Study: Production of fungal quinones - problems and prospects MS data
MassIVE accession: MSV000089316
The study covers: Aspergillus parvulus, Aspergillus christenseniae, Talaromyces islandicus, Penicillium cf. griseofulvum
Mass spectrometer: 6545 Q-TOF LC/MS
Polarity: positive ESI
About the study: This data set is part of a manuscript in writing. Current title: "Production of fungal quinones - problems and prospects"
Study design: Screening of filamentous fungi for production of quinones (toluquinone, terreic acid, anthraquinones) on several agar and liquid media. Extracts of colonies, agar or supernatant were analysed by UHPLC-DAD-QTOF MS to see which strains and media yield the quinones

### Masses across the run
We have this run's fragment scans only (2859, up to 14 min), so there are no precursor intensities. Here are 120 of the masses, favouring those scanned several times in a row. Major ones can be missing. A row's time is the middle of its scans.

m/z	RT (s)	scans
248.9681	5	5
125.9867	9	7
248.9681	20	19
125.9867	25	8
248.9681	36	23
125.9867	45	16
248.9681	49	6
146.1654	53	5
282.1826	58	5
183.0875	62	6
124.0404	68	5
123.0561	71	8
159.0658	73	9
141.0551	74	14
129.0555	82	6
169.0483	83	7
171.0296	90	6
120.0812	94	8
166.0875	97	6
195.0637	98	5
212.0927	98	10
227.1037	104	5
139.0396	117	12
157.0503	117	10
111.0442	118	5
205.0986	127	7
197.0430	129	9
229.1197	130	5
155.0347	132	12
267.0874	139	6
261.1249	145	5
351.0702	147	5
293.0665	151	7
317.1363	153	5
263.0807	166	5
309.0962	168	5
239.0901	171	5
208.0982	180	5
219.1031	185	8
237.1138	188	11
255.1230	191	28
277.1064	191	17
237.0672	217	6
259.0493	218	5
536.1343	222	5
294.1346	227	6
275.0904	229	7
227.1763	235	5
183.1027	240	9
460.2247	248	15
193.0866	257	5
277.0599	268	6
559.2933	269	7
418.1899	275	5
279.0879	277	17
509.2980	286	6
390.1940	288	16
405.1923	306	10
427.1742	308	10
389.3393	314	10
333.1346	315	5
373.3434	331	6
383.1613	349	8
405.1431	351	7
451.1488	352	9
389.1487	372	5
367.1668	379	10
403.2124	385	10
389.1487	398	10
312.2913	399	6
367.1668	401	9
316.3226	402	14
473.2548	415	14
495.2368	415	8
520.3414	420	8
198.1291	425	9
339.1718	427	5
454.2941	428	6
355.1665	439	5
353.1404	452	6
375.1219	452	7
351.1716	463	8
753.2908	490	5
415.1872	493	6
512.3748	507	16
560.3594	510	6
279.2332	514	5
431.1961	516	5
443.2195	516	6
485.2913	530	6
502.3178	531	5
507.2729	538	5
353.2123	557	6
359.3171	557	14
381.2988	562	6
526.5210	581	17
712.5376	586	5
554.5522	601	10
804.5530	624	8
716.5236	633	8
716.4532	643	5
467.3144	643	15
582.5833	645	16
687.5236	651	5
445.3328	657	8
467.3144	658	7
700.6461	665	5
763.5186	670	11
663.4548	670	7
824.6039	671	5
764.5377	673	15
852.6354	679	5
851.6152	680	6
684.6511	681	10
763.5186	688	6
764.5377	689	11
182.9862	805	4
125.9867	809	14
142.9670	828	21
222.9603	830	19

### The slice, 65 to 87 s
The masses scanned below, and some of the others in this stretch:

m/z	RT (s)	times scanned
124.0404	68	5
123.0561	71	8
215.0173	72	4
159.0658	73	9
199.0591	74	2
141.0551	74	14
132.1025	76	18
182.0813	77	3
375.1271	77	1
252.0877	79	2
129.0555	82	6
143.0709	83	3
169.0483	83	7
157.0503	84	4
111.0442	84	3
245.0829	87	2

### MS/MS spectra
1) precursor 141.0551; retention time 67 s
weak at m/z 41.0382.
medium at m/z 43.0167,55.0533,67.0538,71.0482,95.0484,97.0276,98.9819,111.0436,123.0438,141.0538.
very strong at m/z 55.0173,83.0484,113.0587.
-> Composition C7H9O3+; not identified further. Estimated probability 0.99.
Assigned peaks:
- m/z 41.0382 C3H5+
- m/z 43.0167 C2H3O+ (loss of C5H6O2)
- m/z 55.0173 C3H3O+ (loss of C4H6O2)
- m/z 55.0533 C4H7+ (loss of C3H2O3)
- m/z 67.0538 C5H7+ (loss of C2H2O3)
- m/z 71.0482 C4H7O+ (loss of C3H2O2)
- m/z 83.0484 C5H7O+ (loss of C2H2O2)
- m/z 95.0484 C6H7O+ (loss of CH2O2)
- m/z 97.0276 C5H5O2+ (loss of C2H4O)
- m/z 111.0436 C6H7O2+ (loss of CH2O)
- m/z 113.0587 C6H9O2+ (loss of CO)
- m/z 123.0438 C7H7O2+ (loss of H2O)
- m/z 141.0538 precursor

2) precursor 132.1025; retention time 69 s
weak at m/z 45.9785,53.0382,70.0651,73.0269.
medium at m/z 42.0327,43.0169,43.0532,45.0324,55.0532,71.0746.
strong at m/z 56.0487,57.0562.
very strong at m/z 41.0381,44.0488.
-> Likely formula C6H13NO2 ([M+H]+, ion C6H14NO2+). Estimated probability 0.99.
Chance of each structure for C6H13NO2 [M+H]+:
- Leucine, CC(C)CC(N)C(=O)O, p=0.40
- Isoleucine, CCC(C)C(N)C(=O)O, p=0.20
- not listed, p=0.40
Assigned peaks:
- m/z 41.0381 C3H5+ (loss of C3H9NO2)
- m/z 42.0327 C2H4N+ (loss of C4H10O2)
- m/z 43.0169 C2H3O+ (loss of C4H11NO)
- m/z 43.0532 C3H7+ (loss of C3H7NO2)
- m/z 44.0488 C2H6N+ (loss of C4H8O2)
- m/z 45.0324 C2H5O+ (loss of C4H9NO)
- m/z 53.0382 C4H5+
- m/z 55.0532 C4H7+ (loss of C2H7NO2)
- m/z 56.0487 C3H6N+ (loss of C3H8O2)
- m/z 70.0651 C4H8N+ (loss of C2H6O2)
- m/z 73.0269 C3H5O2+ (loss of C3H9N)

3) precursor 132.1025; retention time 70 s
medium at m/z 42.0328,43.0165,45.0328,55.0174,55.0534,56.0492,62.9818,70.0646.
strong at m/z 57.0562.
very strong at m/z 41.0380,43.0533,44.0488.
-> Likely formula C6H13NO2 ([M+H]+, ion C6H14NO2+). Estimated probability 1.00. Likely class: Carboxylic acids and derivatives.
Chance of each structure for C6H13NO2 [M+H]+:
- Leucine, CC(C)CC(N)C(=O)O, p=0.40
- Isoleucine, CCC(C)C(N)C(=O)O, p=0.20
- not listed, p=0.40
Assigned peaks:
- m/z 41.0380 C3H5+ (loss of C3H9NO2)
- m/z 42.0328 C2H4N+ (loss of C4H10O2)
- m/z 43.0165 C2H3O+ (loss of C4H11NO)
- m/z 43.0533 C3H7+ (loss of C3H7NO2)
- m/z 44.0488 C2H6N+ (loss of C4H8O2)
- m/z 45.0328 C2H5O+ (loss of C4H9NO)
- m/z 55.0174 C3H3O+
- m/z 55.0534 C4H7+ (loss of C2H7NO2)
- m/z 56.0492 C3H6N+ (loss of C3H8O2)
- m/z 70.0646 C4H8N+ (loss of C2H6O2)

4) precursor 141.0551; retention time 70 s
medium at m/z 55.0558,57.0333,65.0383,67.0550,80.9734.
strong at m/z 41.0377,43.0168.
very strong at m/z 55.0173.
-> Composition C7H9O3+; not identified further. Estimated probability 1.00.
Assigned peaks:
- m/z 41.0377 C3H5+
- m/z 43.0168 C2H3O+ (loss of C5H6O2)
- m/z 55.0173 C3H3O+ (loss of C4H6O2)
- m/z 57.0333 C3H5O+ (loss of C4H4O2)
- m/z 65.0383 C5H5+ (loss of C2H4O3)
- m/z 67.0550 C5H7+ (loss of C2H2O3)

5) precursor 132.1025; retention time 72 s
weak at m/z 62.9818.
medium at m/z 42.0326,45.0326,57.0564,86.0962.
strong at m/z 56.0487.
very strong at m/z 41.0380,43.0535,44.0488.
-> Likely formula C6H13NO2 ([M+H]+, ion C6H14NO2+). Estimated probability 0.99. Likely class: Carboxylic acids and derivatives.
Chance of each structure for C6H13NO2 [M+H]+:
- Leucine, CC(C)CC(N)C(=O)O, p=0.40
- Isoleucine, CCC(C)C(N)C(=O)O, p=0.20
- not listed, p=0.40
Assigned peaks:
- m/z 41.0380 C3H5+ (loss of C3H9NO2)
- m/z 42.0326 C2H4N+ (loss of C4H10O2)
- m/z 43.0535 C3H7+ (loss of C3H7NO2)
- m/z 44.0488 C2H6N+ (loss of C4H8O2)
- m/z 45.0326 C2H5O+ (loss of C4H9NO)
- m/z 56.0487 C3H6N+ (loss of C3H8O2)
- m/z 86.0962 C5H12N+ (loss of CH2O2)

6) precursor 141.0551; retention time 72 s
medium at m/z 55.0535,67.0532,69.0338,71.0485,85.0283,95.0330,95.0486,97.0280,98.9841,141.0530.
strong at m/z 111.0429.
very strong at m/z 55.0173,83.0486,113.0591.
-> Composition C7H9O3+; not identified further. Estimated probability 0.99.
Assigned peaks:
- m/z 55.0173 C3H3O+ (loss of C4H6O2)
- m/z 55.0535 C4H7+ (loss of C3H2O3)
- m/z 67.0532 C5H7+ (loss of C2H2O3)
- m/z 69.0338 C4H5O+ (loss of C3H4O2)
- m/z 71.0485 C4H7O+ (loss of C3H2O2)
- m/z 83.0486 C5H7O+ (loss of C2H2O2)
- m/z 85.0283 C4H5O2+ (loss of C3H4O)
- m/z 95.0486 C6H7O+ (loss of CH2O2)
- m/z 97.0280 C5H5O2+ (loss of C2H4O)
- m/z 111.0429 C6H7O2+ (loss of CH2O)
- m/z 113.0591 C6H9O2+ (loss of CO)
- m/z 141.0530 precursor

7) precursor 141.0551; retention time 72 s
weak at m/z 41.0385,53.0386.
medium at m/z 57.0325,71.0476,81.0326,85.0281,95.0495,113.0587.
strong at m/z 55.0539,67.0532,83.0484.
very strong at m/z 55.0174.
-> Composition C7H9O3+; not identified further. Estimated probability 1.00.
Assigned peaks:
- m/z 41.0385 C3H5+
- m/z 53.0386 C4H5+ (loss of C3H4O3)
- m/z 55.0174 C3H3O+ (loss of C4H6O2)
- m/z 55.0539 C4H7+ (loss of C3H2O3)
- m/z 57.0325 C3H5O+ (loss of C4H4O2)
- m/z 67.0532 C5H7+ (loss of C2H2O3)
- m/z 81.0326 C5H5O+ (loss of C2H4O2)
- m/z 83.0484 C5H7O+ (loss of C2H2O2)
- m/z 85.0281 C4H5O2+ (loss of C3H4O)
- m/z 95.0495 C6H7O+ (loss of CH2O2)
- m/z 113.0587 C6H9O2+ (loss of CO)

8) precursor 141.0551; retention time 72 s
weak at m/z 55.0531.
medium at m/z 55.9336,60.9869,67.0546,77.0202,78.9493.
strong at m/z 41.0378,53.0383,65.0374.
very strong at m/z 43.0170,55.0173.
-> Composition C7H9O3+; not identified further. Estimated probability 1.00.
Assigned peaks:
- m/z 41.0378 C3H5+
- m/z 43.0170 C2H3O+ (loss of C5H6O2)
- m/z 53.0383 C4H5+ (loss of C3H4O3)
- m/z 55.0173 C3H3O+ (loss of C4H6O2)
- m/z 55.0531 C4H7+ (loss of C3H2O3)
- m/z 65.0374 C5H5+ (loss of C2H4O3)
- m/z 67.0546 C5H7+ (loss of C2H2O3)

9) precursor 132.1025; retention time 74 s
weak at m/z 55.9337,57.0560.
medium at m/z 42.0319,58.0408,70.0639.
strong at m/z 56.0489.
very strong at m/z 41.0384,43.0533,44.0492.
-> Likely formula C6H13NO2 ([M+H]+, ion C6H14NO2+). Estimated probability 0.99. Likely class: Carboxylic acids and derivatives.
Chance of each structure for C6H13NO2 [M+H]+:
- Leucine, CC(C)CC(N)C(=O)O, p=0.40
- Isoleucine, CCC(C)C(N)C(=O)O, p=0.20
- not listed, p=0.40
Assigned peaks:
- m/z 41.0384 C3H5+ (loss of C3H9NO2)
- m/z 43.0533 C3H7+ (loss of C3H7NO2)
- m/z 44.0492 C2H6N+ (loss of C4H8O2)
- m/z 56.0489 C3H6N+ (loss of C3H8O2)
- m/z 70.0639 C4H8N+ (loss of C2H6O2)

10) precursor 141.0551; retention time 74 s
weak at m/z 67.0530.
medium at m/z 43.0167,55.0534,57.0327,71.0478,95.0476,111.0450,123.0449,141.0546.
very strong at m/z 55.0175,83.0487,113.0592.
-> Composition C7H9O3+; not identified further. Estimated probability 0.99.
Assigned peaks:
- m/z 43.0167 C2H3O+ (loss of C5H6O2)
- m/z 55.0175 C3H3O+ (loss of C4H6O2)
- m/z 55.0534 C4H7+ (loss of C3H2O3)
- m/z 57.0327 C3H5O+ (loss of C4H4O2)
- m/z 67.0530 C5H7+ (loss of C2H2O3)
- m/z 71.0478 C4H7O+ (loss of C3H2O2)
- m/z 83.0487 C5H7O+ (loss of C2H2O2)
- m/z 95.0476 C6H7O+ (loss of CH2O2)
- m/z 111.0450 C6H7O2+ (loss of CH2O)
- m/z 113.0592 C6H9O2+ (loss of CO)
- m/z 141.0546 precursor

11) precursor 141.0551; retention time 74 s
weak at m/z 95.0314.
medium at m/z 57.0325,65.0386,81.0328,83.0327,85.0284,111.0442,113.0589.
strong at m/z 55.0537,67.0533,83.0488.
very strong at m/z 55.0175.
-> Composition C7H9O3+; not identified further. Estimated probability 1.00.
Assigned peaks:
- m/z 55.0175 C3H3O+ (loss of C4H6O2)
- m/z 55.0537 C4H7+ (loss of C3H2O3)
- m/z 57.0325 C3H5O+ (loss of C4H4O2)
- m/z 65.0386 C5H5+ (loss of C2H4O3)
- m/z 67.0533 C5H7+ (loss of C2H2O3)
- m/z 81.0328 C5H5O+ (loss of C2H4O2)
- m/z 83.0488 C5H7O+ (loss of C2H2O2)
- m/z 85.0284 C4H5O2+ (loss of C3H4O)
- m/z 111.0442 C6H7O2+ (loss of CH2O)
- m/z 113.0589 C6H9O2+ (loss of CO)

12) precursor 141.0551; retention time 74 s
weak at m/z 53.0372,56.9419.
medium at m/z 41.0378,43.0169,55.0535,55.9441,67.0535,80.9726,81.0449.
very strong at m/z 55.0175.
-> Composition C7H9O3+; not identified further. Estimated probability 1.00.
Assigned peaks:
- m/z 41.0378 C3H5+
- m/z 43.0169 C2H3O+ (loss of C5H6O2)
- m/z 53.0372 C4H5+ (loss of C3H4O3)
- m/z 55.0175 C3H3O+ (loss of C4H6O2)
- m/z 55.0535 C4H7+ (loss of C3H2O3)
- m/z 67.0535 C5H7+ (loss of C2H2O3)

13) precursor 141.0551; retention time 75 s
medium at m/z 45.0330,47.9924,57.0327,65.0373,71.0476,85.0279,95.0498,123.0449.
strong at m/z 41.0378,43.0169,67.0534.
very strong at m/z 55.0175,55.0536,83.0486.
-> Composition C7H9O3+; not identified further. Estimated probability 1.00.
Assigned peaks:
- m/z 41.0378 C3H5+
- m/z 43.0169 C2H3O+ (loss of C5H6O2)
- m/z 45.0330 C2H5O+ (loss of C5H4O2)
- m/z 55.0175 C3H3O+ (loss of C4H6O2)
- m/z 55.0536 C4H7+ (loss of C3H2O3)
- m/z 57.0327 C3H5O+ (loss of C4H4O2)
- m/z 65.0373 C5H5+ (loss of C2H4O3)
- m/z 67.0534 C5H7+ (loss of C2H2O3)
- m/z 83.0486 C5H7O+ (loss of C2H2O2)
- m/z 85.0279 C4H5O2+ (loss of C3H4O)
- m/z 95.0498 C6H7O+ (loss of CH2O2)
- m/z 123.0449 C7H7O2+ (loss of H2O)

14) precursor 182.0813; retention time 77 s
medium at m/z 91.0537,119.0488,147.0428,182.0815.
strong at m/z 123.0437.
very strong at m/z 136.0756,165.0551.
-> [M+H]+ of Tyrosine (C9H11NO3); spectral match. NC(Cc1ccc(O)cc1)C(=O)O.
Assigned peaks:
- m/z 91.0537 C7H7+ (loss of C2H5NO3)
- m/z 119.0488 C8H7O+ (loss of CH5NO2)
- m/z 123.0437 C7H7O2+ (loss of C2H5NO)
- m/z 136.0756 C8H10NO+ (loss of CH2O2)
- m/z 147.0428 C9H7O2+ (loss of H2O + NH3)
- m/z 165.0551 C9H9O3+ (loss of NH3)
- m/z 182.0815 precursor

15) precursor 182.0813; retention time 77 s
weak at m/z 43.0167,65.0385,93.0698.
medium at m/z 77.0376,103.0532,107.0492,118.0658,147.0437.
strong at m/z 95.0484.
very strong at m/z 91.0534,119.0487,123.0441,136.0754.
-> Tyrosine, C9H11NO3, [M+H]+, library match (level 2). SMILES NC(Cc1ccc(O)cc1)C(=O)O Stereochemistry is not determined.
Assigned peaks:
- m/z 91.0534 C7H7+ benzyl/tropylium
- m/z 95.0484 C6H7O+ (loss of C3H5NO2)
- m/z 103.0532 C8H7+ (loss of CH5NO3)
- m/z 118.0658 C8H8N+ (loss of CH2O2 + H2O)
- m/z 119.0487 C8H7O+ (loss of CH5NO2)
- m/z 123.0441 C7H7O2+ (loss of C2H5NO)
- m/z 136.0754 C8H10NO+ tyrosine immonium
- m/z 147.0437 C9H7O2+ (loss of H2O + NH3)

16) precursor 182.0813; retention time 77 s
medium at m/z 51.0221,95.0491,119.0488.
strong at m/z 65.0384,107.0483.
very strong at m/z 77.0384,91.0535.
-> Composition C9H12NO3+; not identified further. Estimated probability 1.00.
Assigned peaks:
- m/z 51.0221 C4H3+
- m/z 65.0384 C5H5+
- m/z 77.0384 C6H5+
- m/z 91.0535 C7H7+ (loss of C2H5NO3)
- m/z 95.0491 C6H7O+ (loss of C3H5NO2)
- m/z 107.0483 C7H7O+ (loss of C2H5NO2)
- m/z 119.0488 C8H7O+ (loss of CH5NO2)

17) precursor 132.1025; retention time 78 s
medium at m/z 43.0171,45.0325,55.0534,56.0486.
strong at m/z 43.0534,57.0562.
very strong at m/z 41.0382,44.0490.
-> Likely formula C6H13NO2 ([M+H]+, ion C6H14NO2+). Estimated probability 1.00.
Chance of each structure for C6H13NO2 [M+H]+:
- Leucine, CC(C)CC(N)C(=O)O, p=0.40
- Isoleucine, CCC(C)C(N)C(=O)O, p=0.20
- not listed, p=0.40
Assigned peaks:
- m/z 41.0382 C3H5+ (loss of C3H9NO2)
- m/z 43.0171 C2H3O+ (loss of C4H11NO)
- m/z 43.0534 C3H7+ (loss of C3H7NO2)
- m/z 44.0490 C2H6N+ (loss of C4H8O2)
- m/z 45.0325 C2H5O+ (loss of C4H9NO)
- m/z 55.0534 C4H7+ (loss of C2H7NO2)
- m/z 56.0486 C3H6N+ (loss of C3H8O2)

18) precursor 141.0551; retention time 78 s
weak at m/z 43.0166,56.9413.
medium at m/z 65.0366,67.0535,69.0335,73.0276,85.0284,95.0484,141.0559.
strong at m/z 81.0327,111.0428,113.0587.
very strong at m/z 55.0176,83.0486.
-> Level 3: related to the [M+H-H2O]+ ion of Monomethyl glutaric acid, COC(=O)CCCC(=O)O, with +C (+12.0000 Da). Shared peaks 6, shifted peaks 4. Ion formula C7H9O3+. The formula is firmer than the structure.
Assigned peaks:
- m/z 55.0176 C3H3O+ (loss of C4H6O2)
- m/z 67.0535 C5H7+ (loss of C2H2O3)
- m/z 69.0335 C4H5O+ (loss of C3H4O2)
- m/z 73.0276 C3H5O2+ (loss of C4H4O)
- m/z 81.0327 C5H5O+ (loss of C2H4O2)
- m/z 83.0486 C5H7O+ (loss of C2H2O2)
- m/z 85.0284 C4H5O2+ (loss of C3H4O)
- m/z 95.0484 C6H7O+ (loss of CH2O2)
- m/z 111.0428 C6H7O2+ (loss of CH2O)

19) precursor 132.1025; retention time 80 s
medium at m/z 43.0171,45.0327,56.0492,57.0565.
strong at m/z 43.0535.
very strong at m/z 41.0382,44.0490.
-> Likely formula C6H13NO2 ([M+H]+, ion C6H14NO2+). Estimated probability 1.00. Likely class: Carboxylic acids and derivatives.
Chance of each structure for C6H13NO2 [M+H]+:
- Leucine, CC(C)CC(N)C(=O)O, p=0.40
- Isoleucine, CCC(C)C(N)C(=O)O, p=0.20
- not listed, p=0.40
Assigned peaks:
- m/z 41.0382 C3H5+ (loss of C3H9NO2)
- m/z 43.0171 C2H3O+ (loss of C4H11NO)
- m/z 43.0535 C3H7+ (loss of C3H7NO2)
- m/z 44.0490 C2H6N+ (loss of C4H8O2)
- m/z 45.0327 C2H5O+ (loss of C4H9NO)
- m/z 56.0492 C3H6N+ (loss of C3H8O2)

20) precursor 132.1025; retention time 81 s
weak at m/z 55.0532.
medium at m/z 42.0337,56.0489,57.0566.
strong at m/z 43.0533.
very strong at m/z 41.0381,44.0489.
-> C6H13NO2, [M+H]+: Leucine or an isomer (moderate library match). CC(C)CC(N)C(=O)O Could also be Norleucine (CCCCC(N)C(=O)O).
Assigned peaks:
- m/z 41.0381 C3H5+ (loss of C3H9NO2)
- m/z 43.0533 C3H7+ (loss of C3H7NO2)
- m/z 44.0489 C2H6N+ (loss of C4H8O2)
- m/z 55.0532 C4H7+ (loss of C2H7NO2)

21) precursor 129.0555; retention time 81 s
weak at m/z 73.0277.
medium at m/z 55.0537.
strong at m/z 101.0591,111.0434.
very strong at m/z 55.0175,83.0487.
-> Composition C6H9O3+; not identified further. Estimated probability 0.99.
Assigned peaks:
- m/z 55.0175 C3H3O+ (loss of C3H6O2)
- m/z 55.0537 C4H7+ (loss of C2H2O3)
- m/z 73.0277 C3H5O2+ (loss of C3H4O)
- m/z 83.0487 C5H7O+ (loss of CH2O2)
- m/z 101.0591 C5H9O2+ (loss of CO)
- m/z 111.0434 C6H7O2+ (loss of H2O)

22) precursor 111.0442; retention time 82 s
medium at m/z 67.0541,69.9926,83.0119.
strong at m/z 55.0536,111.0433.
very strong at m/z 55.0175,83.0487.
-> Ion formula probably C6H7O2+. Estimated probability 0.89.
Assigned peaks:
- m/z 55.0175 C3H3O+ (loss of C3H4O)
- m/z 55.0536 C4H7+ (loss of C2O2)
- m/z 67.0541 C5H7+ (loss of CO2)
- m/z 83.0119 C4H3O2+ (loss of C2H4)
- m/z 83.0487 C5H7O+ (loss of CO)
- m/z 111.0433 precursor

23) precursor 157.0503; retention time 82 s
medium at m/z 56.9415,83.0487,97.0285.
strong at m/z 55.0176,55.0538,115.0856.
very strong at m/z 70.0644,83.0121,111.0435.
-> Precursor loses CH2O2 to 111.0435, C2H2O3 to 83.0487. By mass alone: 83.0121 C4H3O2+, 70.0644 C4H8N+, 55.0538 C4H7+, 55.0176 C3H3O+. Commonly read as 70.0644 (proline immonium), though other structures fit.

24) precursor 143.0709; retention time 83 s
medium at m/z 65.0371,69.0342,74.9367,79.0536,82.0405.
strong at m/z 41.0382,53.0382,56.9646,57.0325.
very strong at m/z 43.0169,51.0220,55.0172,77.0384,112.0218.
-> Likely formula C7H10O3 ([M+H]+, ion C7H11O3+). Estimated probability 0.96.
Chance of each structure for C7H10O3 [M+H]+:
- 2-Ethyl-4-Hydroxy-5-Methylfuran-3(2h)-One, CCC1OC(C)=C(O)C1=O, p=0.25
- 6-Hydroxycyclohepta-1,4-dione, O=C1CCC(=O)CC(O)C1, p=0.03
- not listed, p=0.72
Assigned peaks:
- m/z 41.0382 C3H5+
- m/z 43.0169 C2H3O+
- m/z 51.0220 C4H3+ (loss of C3H8O3)
- m/z 53.0382 C4H5+ (loss of C3H6O3)
- m/z 55.0172 C3H3O+ (loss of C4H8O2)
- m/z 57.0325 C3H5O+ (loss of C4H6O2)
- m/z 65.0371 C5H5+ (loss of C2H6O3)
- m/z 69.0342 C4H5O+ (loss of C3H6O2)
- m/z 77.0384 C6H5+
- m/z 79.0536 C6H7+ (loss of CH2O2 + H2O)

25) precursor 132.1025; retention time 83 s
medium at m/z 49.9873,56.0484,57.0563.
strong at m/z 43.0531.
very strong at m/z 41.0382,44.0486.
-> Tentative: Leucine (C6H13NO2, [M+H]+), CC(C)CC(N)C(=O)O, or a close isomer. Ambiguous: Norleucine (CCCCC(N)C(=O)O) fits too.
Assigned peaks:
- m/z 41.0382 C3H5+ (loss of C3H9NO2)
- m/z 43.0531 C3H7+ (loss of C3H7NO2)
- m/z 44.0486 C2H6N+ (loss of C4H8O2)

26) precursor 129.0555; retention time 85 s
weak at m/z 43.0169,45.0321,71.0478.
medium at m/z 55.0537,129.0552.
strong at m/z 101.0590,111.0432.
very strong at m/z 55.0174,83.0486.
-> Composition C6H9O3+; not identified further. Estimated probability 0.99.
Assigned peaks:
- m/z 43.0169 C2H3O+ (loss of C4H6O2)
- m/z 45.0321 C2H5O+ (loss of C4H4O2)
- m/z 55.0174 C3H3O+ (loss of C3H6O2)
- m/z 55.0537 C4H7+ (loss of C2H2O3)
- m/z 71.0478 C4H7O+ (loss of C2H2O2)
- m/z 83.0486 C5H7O+ (loss of CH2O2)
- m/z 101.0590 C5H9O2+ (loss of CO)
- m/z 111.0432 C6H7O2+ (loss of H2O)
- m/z 129.0552 precursor

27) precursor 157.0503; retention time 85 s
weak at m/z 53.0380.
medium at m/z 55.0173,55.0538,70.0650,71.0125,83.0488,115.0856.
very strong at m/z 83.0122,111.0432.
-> Best formula C7H8O4 as [M+H]+; not identified further.
Assigned peaks:
- m/z 53.0380 C4H5+
- m/z 55.0173 C3H3O+
- m/z 55.0538 C4H7+
- m/z 71.0125 C3H3O2+ (loss of C4H6O2)
- m/z 83.0122 C4H3O2+ (loss of C3H6O2)
- m/z 83.0488 C5H7O+ (loss of C2H2O3)
- m/z 111.0432 C6H7O2+ (loss of CH2O2)

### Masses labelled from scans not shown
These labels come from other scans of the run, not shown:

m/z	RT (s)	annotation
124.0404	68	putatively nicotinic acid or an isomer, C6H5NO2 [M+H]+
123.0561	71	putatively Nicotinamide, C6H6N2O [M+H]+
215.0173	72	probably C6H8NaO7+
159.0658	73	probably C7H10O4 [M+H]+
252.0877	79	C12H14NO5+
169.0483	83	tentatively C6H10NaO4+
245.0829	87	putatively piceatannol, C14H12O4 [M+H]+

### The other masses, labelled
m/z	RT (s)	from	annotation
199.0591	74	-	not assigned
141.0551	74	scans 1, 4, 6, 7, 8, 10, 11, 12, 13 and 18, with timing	probably [M+H-H2O]+ of the molecule that gives 159.0658 (C7H10O4)
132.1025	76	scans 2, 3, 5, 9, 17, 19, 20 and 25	tentatively Leucine or an isomer, C6H13NO2 [M+H]+
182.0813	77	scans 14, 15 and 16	putatively Tyrosine, C9H11NO3 [M+H]+
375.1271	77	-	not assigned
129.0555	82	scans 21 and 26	C6H9O3+
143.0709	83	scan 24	probably C7H10O3 [M+H]+
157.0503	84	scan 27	probably C7H8O4 [M+H]+
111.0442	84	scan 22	tentatively C6H7O2+

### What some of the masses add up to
- At 73 s, 2 masses probably come from one molecule, C7H10O4: 159.0658 [M+H]+ and 141.0551 [M+H-H2O]+.